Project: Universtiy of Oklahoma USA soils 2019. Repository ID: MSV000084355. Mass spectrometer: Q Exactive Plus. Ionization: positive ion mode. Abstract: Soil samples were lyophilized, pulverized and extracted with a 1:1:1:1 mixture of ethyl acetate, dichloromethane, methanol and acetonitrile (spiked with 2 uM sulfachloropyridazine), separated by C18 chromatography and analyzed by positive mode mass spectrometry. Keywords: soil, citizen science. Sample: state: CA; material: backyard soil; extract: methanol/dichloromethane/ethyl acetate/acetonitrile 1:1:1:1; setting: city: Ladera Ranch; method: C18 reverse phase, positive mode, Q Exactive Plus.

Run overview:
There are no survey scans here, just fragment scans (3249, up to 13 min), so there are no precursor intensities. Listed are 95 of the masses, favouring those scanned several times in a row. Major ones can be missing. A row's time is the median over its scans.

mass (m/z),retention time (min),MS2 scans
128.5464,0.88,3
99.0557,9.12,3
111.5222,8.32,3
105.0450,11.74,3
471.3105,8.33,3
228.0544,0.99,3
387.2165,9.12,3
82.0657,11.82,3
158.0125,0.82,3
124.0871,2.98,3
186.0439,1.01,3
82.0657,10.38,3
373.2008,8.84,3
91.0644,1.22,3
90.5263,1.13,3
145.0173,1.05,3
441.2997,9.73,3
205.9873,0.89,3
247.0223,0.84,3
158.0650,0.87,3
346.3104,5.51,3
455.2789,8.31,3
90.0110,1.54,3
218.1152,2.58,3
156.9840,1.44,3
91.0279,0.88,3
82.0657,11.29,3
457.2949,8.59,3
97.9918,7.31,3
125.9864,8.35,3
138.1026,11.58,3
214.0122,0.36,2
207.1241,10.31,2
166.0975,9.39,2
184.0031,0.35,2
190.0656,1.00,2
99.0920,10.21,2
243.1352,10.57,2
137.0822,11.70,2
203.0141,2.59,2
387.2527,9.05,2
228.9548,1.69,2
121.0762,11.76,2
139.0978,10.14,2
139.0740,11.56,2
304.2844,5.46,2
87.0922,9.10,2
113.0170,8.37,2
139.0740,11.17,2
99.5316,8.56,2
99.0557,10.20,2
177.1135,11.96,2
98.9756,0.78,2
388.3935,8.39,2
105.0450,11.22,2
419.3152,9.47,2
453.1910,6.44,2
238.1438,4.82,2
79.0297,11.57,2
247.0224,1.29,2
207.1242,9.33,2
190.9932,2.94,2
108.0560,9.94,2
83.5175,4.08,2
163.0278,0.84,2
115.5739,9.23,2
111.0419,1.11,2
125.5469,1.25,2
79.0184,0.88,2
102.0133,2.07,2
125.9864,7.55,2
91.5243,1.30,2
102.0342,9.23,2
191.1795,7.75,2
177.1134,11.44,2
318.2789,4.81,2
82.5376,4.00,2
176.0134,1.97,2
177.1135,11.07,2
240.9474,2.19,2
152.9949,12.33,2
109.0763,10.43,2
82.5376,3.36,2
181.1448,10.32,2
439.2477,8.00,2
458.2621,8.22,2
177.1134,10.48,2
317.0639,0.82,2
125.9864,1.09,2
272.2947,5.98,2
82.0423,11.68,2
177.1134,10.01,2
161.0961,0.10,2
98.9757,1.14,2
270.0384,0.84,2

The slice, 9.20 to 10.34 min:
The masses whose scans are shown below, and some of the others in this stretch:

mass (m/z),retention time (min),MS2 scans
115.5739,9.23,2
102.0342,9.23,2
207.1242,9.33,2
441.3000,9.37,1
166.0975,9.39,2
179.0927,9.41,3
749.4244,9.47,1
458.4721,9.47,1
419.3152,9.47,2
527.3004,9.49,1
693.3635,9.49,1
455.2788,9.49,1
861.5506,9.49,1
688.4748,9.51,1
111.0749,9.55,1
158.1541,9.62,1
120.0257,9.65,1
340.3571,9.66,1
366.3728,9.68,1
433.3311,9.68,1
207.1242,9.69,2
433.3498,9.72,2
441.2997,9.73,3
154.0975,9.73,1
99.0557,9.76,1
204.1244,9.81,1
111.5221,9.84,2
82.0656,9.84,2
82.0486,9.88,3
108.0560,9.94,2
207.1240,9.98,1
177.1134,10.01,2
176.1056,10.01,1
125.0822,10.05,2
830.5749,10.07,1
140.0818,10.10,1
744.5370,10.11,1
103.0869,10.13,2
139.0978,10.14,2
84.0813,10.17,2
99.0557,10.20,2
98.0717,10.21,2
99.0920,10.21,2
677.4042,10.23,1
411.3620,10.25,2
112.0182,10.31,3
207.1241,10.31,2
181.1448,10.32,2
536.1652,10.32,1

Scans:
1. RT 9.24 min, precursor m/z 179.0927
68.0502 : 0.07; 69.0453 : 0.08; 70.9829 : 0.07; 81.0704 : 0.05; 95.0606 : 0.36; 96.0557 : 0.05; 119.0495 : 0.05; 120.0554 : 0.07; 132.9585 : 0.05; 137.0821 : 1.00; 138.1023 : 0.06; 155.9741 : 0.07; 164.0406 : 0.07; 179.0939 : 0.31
C8H11N4O+; most likely C8H10N4O as [M+H]+. No structure assigned.
Peak assignments:
- 179.0939 C8H11N4O+ precursor
- 137.0821 C6H9N4+
- 120.0554 C6H6N3+
- 96.0557 C4H6N3+
- 95.0606 C5H7N2+
- 81.0704 C6H9+
- 69.0453 C3H5N2+
- 68.0502 C4H6N+

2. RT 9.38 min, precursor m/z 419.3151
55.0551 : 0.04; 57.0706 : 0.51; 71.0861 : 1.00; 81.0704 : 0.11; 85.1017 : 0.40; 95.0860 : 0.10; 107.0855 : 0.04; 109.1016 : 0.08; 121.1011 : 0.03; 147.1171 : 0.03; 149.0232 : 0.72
[M+H]+, C26H42O4, CC(C)CCCCCCOC(=O)c1ccccc1C(=O)OCCCCCCC(C)C, Diisononyl phthalate [level 2] Ambiguous: Maxacalcitol (C=C1C(=CC=C2CCCC3(C)C2CCC3C(C)OCCC(C)(C)O)CC(O)CC1O) fits too.
Peak assignments:
- 149.0232 C8H5O3+
- 85.1017 C6H13+
- 71.0861 C5H11+
- 57.0706 C4H9+

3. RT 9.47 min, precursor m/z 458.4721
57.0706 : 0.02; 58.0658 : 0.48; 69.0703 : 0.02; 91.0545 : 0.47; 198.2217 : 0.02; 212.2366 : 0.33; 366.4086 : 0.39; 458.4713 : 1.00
[M]+ of C32H60N; a weak lead is benzyl-didodecyl-methylazanium, CCCCCCCCCCCC[N+](C)(CCCCCCCCCCCC)Cc1ccccc1 or something close to it. Likely class: Benzene and substituted derivatives.
Peak assignments:
- 458.4713 C32H60N+ precursor
- 366.4086 C25H52N+
- 91.0545 C7H7+
- 58.0658 C3H8N+

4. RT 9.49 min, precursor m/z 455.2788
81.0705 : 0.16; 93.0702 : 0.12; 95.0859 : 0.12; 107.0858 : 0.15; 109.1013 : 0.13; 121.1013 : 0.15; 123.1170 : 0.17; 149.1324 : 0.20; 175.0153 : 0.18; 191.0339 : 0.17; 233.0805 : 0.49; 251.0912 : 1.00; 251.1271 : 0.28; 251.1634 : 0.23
Composition C28H39O5+; not identified further.
Peak assignments:
- 251.1634 C15H23O3+
- 251.1271 C14H19O4+
- 251.0912 C13H15O5+
- 233.0805 C13H13O4+
- 191.0339 C10H7O4+
- 149.1324 C11H17+
- 123.1170 C9H15+
- 121.1013 C9H13+
- 109.1013 C8H13+
- 107.0858 C8H11+
- 95.0859 C7H11+
- 93.0702 C7H9+
- 81.0705 C6H9+

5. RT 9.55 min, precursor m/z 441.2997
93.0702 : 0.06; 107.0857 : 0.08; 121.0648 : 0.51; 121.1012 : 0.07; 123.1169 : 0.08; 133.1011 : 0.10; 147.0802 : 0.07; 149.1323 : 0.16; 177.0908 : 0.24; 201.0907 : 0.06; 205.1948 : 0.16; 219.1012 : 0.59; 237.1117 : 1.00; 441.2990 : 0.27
Best ion formula, uncertain: C26H42NaO4+. Likely class: Benzene and substituted derivatives. This ion alone may not settle the call.
Peak assignments:
- 441.2990 C26H42NaO4+ precursor
- 237.1117 C13H17O4+
- 219.1012 C13H15O3+
- 205.1948 C15H25+
- 201.0907 C13H13O2+
- 177.0908 C11H13O2+
- 149.1323 C11H17+
- 147.0802 C10H11O+
- 133.1011 C10H13+
- 123.1169 C9H15+
- 121.1012 C9H13+
- 121.0648 C8H9O+
- 107.0857 C8H11+
- 93.0702 C7H9+

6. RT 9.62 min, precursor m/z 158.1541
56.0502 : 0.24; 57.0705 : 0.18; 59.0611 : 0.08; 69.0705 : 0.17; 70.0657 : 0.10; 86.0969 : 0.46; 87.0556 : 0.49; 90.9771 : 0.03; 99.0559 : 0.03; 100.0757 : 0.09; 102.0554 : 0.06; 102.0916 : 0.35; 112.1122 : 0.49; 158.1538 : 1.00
C9H20NO+; most likely C9H19NO as [M+H]+. No structure assigned.
Peak assignments:
- 158.1538 C9H20NO+ precursor
- 112.1122 C7H14N+
- 102.0916 C5H12NO+
- 100.0757 C5H10NO+
- 86.0969 C5H12N+
- 70.0657 C4H8N+
- 69.0705 C5H9+
- 57.0705 C4H9+
- 56.0502 C3H6N+

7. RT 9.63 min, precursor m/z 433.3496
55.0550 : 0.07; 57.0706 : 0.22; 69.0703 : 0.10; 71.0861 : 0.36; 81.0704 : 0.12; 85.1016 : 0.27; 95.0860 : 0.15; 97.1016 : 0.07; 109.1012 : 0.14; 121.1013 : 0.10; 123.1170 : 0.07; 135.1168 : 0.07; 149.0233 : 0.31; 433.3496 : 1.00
By mass alone: 135.1168 C10H15+, 123.1170 C9H15+, 121.1013 C9H13+, 109.1012 C8H13+, 97.1016 C7H13+, 95.0860 C7H11+, 85.1016 C6H13+, 81.0704 C6H9+, 71.0861 C5H11+, 69.0703 C5H9+, 57.0706 C4H9+, 55.0550 C4H7+.

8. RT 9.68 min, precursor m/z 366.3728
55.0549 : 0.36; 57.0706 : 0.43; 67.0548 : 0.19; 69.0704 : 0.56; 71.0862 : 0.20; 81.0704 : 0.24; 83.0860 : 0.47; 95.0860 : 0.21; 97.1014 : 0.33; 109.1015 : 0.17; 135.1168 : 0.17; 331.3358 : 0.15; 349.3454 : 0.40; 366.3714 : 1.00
Level 3: related to FA 22:1 amide, with +C2H4 (+28.0313 Da). (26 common, 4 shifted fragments) That gives C24H47NO ([M+H]+). Most simply C2H4 more (chain two carbons longer, or two methyls), position undetermined.
Peak assignments:
- 366.3714 C24H48NO+ precursor
- 331.3358 C24H43+
- 135.1168 C10H15+
- 109.1015 C8H13+
- 97.1014 C7H13+
- 95.0860 C7H11+
- 83.0860 C6H11+
- 81.0704 C6H9+
- 71.0862 C5H11+
- 69.0704 C5H9+
- 67.0548 C5H7+
- 57.0706 C4H9+
- 55.0549 C4H7+

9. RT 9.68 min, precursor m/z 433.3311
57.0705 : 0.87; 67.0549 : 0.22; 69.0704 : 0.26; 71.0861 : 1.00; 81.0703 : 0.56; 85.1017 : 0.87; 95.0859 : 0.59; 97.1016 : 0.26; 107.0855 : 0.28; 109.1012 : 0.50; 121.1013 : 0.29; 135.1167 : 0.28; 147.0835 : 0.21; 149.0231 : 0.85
Composition C27H45O4+; not identified further.
Peak assignments:
- 149.0231 C8H5O3+
- 135.1167 C10H15+
- 121.1013 C9H13+
- 109.1012 C8H13+
- 107.0855 C8H11+
- 97.1016 C7H13+
- 95.0859 C7H11+
- 85.1017 C6H13+
- 81.0703 C6H9+
- 71.0861 C5H11+
- 69.0704 C5H9+
- 67.0549 C5H7+
- 57.0705 C4H9+

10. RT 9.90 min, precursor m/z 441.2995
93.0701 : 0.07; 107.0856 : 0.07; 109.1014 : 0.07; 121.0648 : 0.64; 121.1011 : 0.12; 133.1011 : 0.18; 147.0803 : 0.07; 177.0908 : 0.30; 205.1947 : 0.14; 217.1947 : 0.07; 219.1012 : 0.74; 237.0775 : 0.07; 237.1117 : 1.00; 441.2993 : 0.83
Best ion formula, uncertain: C28H41O4+.
Peak assignments:
- 441.2993 C28H41O4+ precursor
- 237.1117 C13H17O4+
- 219.1012 C13H15O3+
- 217.1947 C16H25+
- 205.1947 C15H25+
- 177.0908 C11H13O2+
- 147.0803 C10H11O+
- 133.1011 C10H13+
- 121.1011 C9H13+
- 121.0648 C8H9O+
- 109.1014 C8H13+
- 107.0856 C8H11+
- 93.0701 C7H9+

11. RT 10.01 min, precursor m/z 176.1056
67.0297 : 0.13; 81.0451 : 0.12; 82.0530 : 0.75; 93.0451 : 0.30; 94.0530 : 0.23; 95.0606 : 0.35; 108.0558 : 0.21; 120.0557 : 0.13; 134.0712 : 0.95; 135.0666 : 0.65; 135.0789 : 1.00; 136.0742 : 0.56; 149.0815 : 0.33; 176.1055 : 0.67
By mass alone: 135.0666 C6H7N4+, 134.0712 C7H8N3+, 120.0557 C6H6N3+, 108.0558 C5H6N3+.

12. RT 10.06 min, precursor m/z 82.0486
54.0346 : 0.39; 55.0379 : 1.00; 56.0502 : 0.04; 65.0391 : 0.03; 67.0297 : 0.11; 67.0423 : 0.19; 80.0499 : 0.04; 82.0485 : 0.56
Neutral losses: HCN to 55.0379.

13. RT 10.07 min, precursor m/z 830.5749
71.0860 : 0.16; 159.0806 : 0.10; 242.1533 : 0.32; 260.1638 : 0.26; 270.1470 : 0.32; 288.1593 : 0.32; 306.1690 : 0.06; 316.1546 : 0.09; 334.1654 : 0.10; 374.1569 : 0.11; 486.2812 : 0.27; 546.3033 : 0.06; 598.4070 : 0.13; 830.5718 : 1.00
By mass alone: 71.0860 C5H11+.

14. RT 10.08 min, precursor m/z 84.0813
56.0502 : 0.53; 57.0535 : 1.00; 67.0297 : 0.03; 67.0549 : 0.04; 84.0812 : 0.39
C5H10N+; most likely C5H9N as [M+H]+. No structure assigned.

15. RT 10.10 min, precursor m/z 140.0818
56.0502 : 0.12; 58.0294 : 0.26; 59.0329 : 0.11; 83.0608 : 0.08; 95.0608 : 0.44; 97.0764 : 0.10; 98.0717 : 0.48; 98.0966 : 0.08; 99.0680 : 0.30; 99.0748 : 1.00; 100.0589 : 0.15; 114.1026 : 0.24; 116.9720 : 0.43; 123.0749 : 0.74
Composition C6H10N3O+; not identified further. This scan alone may not settle the call. Some main peaks are unassigned, so the spectrum may be mixed.

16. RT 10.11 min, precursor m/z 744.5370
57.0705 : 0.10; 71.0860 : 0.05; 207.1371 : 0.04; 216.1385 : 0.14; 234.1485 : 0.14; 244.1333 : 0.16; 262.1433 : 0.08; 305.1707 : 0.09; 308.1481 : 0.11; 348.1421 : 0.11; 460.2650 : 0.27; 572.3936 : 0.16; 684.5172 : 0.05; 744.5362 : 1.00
Neutral losses: C2H4O2 to 684.5172. By mass alone: 71.0860 C5H11+, 57.0705 C4H9+.

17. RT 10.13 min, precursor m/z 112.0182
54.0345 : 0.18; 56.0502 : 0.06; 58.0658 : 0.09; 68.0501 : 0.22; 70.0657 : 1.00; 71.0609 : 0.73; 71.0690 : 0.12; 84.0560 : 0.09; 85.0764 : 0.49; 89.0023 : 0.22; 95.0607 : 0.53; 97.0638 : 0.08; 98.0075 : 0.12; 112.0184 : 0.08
No confident match or formula.

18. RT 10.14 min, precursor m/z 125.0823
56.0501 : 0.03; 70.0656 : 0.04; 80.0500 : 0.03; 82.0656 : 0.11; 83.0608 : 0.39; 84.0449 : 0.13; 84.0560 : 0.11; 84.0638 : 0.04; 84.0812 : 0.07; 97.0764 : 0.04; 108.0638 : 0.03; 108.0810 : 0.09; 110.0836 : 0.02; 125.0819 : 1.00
By mass alone: 108.0810 C7H10N+, 97.0764 C5H9N2+, 84.0812 C5H10N+, 84.0449 C4H6NO+, 83.0608 C4H7N2+, 82.0656 C5H8N+, 80.0500 C5H6N+, 70.0656 C4H8N+, 56.0501 C3H6N+. Commonly read as 84.0812 (lysine or pipecolate immonium), 84.0449 (glutamate or glutamine fragment), though other structures fit.

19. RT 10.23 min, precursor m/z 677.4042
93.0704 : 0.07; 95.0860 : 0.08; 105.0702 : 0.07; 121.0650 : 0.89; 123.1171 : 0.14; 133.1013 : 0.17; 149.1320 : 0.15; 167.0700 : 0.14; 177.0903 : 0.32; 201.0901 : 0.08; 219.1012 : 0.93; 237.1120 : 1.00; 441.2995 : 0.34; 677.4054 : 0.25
By mass alone: 133.1013 C10H13+, 123.1171 C9H15+, 121.0650 C8H9O+, 105.0702 C8H9+, 95.0860 C7H11+, 93.0704 C7H9+.

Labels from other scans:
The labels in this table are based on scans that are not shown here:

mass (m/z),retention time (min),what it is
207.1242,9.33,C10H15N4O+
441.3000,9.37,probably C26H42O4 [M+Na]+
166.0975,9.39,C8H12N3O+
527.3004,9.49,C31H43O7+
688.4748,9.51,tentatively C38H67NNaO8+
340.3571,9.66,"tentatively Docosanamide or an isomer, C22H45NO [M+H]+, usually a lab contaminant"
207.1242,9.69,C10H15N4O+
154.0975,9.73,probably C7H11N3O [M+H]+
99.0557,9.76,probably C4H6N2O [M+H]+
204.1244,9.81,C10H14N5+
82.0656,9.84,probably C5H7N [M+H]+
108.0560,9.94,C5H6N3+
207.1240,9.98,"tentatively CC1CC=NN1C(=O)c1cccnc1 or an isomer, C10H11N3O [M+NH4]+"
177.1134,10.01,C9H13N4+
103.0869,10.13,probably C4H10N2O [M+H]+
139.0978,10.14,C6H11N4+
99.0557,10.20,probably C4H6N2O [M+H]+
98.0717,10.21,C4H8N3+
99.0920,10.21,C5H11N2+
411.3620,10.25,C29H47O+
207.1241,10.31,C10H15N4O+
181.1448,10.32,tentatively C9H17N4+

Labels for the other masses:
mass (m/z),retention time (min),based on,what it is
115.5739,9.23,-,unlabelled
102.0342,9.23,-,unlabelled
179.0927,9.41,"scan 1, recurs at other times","probably C8H10N4O [M+H]+ (perhaps background, or a peak's tail)"
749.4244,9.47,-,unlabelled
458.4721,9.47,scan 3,"tentatively benzyl-didodecyl-methylazanium or an isomer, C32H60N [M]+, usually a lab contaminant"
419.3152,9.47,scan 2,"putatively Diisononyl phthalate or an isomer, C26H42O4 [M+H]+, usually a lab contaminant"
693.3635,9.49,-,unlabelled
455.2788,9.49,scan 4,C28H39O5+
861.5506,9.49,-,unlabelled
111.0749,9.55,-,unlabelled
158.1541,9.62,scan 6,probably C9H19NO [M+H]+
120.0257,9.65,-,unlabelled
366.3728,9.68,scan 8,probably C24H47NO [M+H]+
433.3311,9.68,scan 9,C27H45O4+
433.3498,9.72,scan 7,unlabelled
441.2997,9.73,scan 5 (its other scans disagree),tentatively C26H42NaO4+
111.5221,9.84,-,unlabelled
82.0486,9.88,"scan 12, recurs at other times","unlabelled (perhaps background, or a peak's tail)"
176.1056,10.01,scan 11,unlabelled
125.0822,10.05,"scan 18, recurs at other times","unlabelled (perhaps background, or a peak's tail)"
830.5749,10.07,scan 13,unlabelled
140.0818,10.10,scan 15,probably C6H10N3O+ (the spectrum may be mixed)
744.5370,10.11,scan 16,unlabelled
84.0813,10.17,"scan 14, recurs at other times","probably C5H9N [M+H]+ (perhaps background, or a peak's tail)"
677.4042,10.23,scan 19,unlabelled
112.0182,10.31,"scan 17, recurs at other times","unlabelled (perhaps background, or a peak's tail)"
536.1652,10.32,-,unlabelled